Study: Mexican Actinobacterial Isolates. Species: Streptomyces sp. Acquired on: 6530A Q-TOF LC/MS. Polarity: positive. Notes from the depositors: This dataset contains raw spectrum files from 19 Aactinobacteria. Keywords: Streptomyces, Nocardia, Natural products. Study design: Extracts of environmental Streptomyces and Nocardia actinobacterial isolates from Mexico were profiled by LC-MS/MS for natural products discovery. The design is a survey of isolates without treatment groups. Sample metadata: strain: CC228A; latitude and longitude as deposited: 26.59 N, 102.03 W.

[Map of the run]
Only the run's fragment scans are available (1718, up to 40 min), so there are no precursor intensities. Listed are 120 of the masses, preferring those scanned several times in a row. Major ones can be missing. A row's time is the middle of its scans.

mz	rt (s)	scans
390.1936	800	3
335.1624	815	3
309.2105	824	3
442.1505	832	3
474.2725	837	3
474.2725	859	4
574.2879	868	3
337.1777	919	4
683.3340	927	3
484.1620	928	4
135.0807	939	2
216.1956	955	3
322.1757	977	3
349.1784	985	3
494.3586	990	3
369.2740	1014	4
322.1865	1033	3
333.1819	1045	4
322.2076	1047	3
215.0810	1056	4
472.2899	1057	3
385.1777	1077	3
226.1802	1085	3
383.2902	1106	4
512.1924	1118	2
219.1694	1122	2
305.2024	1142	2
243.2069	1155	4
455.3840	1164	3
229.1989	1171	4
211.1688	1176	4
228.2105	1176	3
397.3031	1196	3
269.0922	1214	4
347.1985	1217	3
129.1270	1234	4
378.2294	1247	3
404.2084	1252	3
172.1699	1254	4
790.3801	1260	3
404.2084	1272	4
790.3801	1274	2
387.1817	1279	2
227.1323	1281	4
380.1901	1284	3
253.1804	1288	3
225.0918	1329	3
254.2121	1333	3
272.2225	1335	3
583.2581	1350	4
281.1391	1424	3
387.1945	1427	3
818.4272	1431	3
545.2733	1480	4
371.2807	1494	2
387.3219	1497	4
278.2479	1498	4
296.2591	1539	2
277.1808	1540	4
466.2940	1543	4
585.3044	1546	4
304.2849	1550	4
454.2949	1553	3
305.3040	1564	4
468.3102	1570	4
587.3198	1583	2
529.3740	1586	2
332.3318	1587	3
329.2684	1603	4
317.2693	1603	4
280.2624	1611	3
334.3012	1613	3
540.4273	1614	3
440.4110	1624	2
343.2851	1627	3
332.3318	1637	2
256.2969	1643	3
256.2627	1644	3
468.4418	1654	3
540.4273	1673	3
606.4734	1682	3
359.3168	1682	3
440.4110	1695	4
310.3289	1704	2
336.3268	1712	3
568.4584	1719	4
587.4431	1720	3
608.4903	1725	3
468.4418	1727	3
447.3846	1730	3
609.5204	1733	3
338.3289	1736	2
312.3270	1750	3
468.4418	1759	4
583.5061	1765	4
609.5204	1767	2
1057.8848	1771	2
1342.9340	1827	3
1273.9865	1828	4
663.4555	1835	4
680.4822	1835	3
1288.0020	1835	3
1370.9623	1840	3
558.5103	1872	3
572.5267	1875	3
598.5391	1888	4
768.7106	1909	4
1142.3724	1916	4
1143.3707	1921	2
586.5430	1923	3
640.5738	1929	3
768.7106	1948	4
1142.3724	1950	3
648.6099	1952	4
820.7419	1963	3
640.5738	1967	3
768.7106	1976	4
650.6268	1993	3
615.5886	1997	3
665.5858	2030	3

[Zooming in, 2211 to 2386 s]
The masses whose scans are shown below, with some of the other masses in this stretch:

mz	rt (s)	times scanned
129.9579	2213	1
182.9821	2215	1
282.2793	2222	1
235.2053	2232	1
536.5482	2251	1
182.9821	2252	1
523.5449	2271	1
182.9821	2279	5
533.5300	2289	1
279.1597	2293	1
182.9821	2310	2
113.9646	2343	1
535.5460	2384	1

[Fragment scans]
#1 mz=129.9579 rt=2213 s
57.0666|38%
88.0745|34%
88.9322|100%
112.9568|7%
Reads as inorganic or metal-containing ion. This scan alone may not settle the call. (p = 0.68)

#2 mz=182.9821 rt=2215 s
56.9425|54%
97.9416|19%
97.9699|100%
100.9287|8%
Reads as inorganic or metal-containing ion. (p = 0.80)

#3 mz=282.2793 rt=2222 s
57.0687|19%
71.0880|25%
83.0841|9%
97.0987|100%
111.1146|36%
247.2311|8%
Ion formula C18H36NO+; adduct and structure open. Some main peaks are unassigned, so the spectrum may be mixed.

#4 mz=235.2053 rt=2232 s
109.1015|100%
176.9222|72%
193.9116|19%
Ion formula probably C16H27O+. (p = 0.52)

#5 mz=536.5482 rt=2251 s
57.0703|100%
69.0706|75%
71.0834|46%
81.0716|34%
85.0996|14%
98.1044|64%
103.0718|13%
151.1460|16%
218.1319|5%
Fragments with one fitting formula: 85.0996 C6H13+, 81.0716 C6H9+, 69.0706 C5H9+, 57.0703 C4H9+.

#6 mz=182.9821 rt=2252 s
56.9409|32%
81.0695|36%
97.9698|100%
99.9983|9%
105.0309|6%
Reads as inorganic or metal-containing ion. This scan alone may not settle the call. (p = 0.68)

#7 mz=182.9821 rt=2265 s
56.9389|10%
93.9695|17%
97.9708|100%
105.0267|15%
Reads as inorganic or metal-containing ion. This scan alone may not settle the call. (p = 0.78)

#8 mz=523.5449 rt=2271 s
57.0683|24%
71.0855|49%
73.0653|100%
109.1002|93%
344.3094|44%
Candidate ion formulas, none certain: C35H71O2+, score 0.84. The first would be C35H70O2 as [M+H]+. Fragments with one fitting formula: 71.0855 C5H11+, 57.0683 C4H9+.

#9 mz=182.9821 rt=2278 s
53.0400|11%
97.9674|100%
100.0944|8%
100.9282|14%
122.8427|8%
Reads as inorganic or metal-containing ion. This scan alone may not settle the call. (p = 0.75)

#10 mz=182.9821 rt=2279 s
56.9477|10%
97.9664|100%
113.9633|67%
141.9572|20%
Reads as inorganic or metal-containing ion. This scan alone may not settle the call. (p = 0.77)

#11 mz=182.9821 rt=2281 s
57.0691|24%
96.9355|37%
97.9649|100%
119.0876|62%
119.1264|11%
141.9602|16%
Reads as inorganic or metal-containing ion. This scan alone may not settle the call. (p = 0.75)

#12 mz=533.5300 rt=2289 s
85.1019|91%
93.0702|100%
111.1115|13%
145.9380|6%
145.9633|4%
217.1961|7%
Ion formula probably C36H69O2+. (p = 0.66)

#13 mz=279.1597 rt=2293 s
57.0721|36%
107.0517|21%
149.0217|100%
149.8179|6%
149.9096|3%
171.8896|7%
Tentatively Dibutyl phthalate, CCCCOC(=O)c1ccccc1C(=O)OCCCC or a related isomer (C16H22O4, [M+H]+). (p = 0.52) Likely class: Benzene and substituted derivatives.

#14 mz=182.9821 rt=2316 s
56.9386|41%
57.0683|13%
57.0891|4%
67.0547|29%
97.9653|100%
Reads as inorganic or metal-containing ion. This scan alone may not settle the call. (p = 0.67)

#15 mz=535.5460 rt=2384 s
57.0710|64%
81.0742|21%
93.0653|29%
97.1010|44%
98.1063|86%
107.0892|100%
Ion formula probably C36H71O2+. Some main peaks are unassigned, so the spectrum may be mixed.

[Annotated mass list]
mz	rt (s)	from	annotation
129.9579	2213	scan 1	probably an inorganic or metal-containing ion
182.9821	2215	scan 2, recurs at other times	probably an inorganic or metal-containing ion (perhaps background, or a peak's tail)
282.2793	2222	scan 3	probably C18H36NO+ (the spectrum may be mixed)
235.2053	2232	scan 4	tentatively C16H27O+
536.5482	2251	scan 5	unknown
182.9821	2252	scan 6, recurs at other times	probably an inorganic or metal-containing ion (perhaps background, or a peak's tail)
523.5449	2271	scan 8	unknown
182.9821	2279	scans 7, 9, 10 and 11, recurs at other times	probably an inorganic or metal-containing ion (perhaps background, or a peak's tail)
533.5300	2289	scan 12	tentatively C36H69O2+
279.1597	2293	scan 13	tentatively Dibutyl phthalate or an isomer, C16H22O4 [M+H]+, usually a lab contaminant
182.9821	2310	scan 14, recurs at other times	probably an inorganic or metal-containing ion (perhaps background, or a peak's tail)
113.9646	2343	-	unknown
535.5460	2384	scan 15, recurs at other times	tentatively C36H71O2+ (the spectrum may be mixed) (perhaps background, or a peak's tail)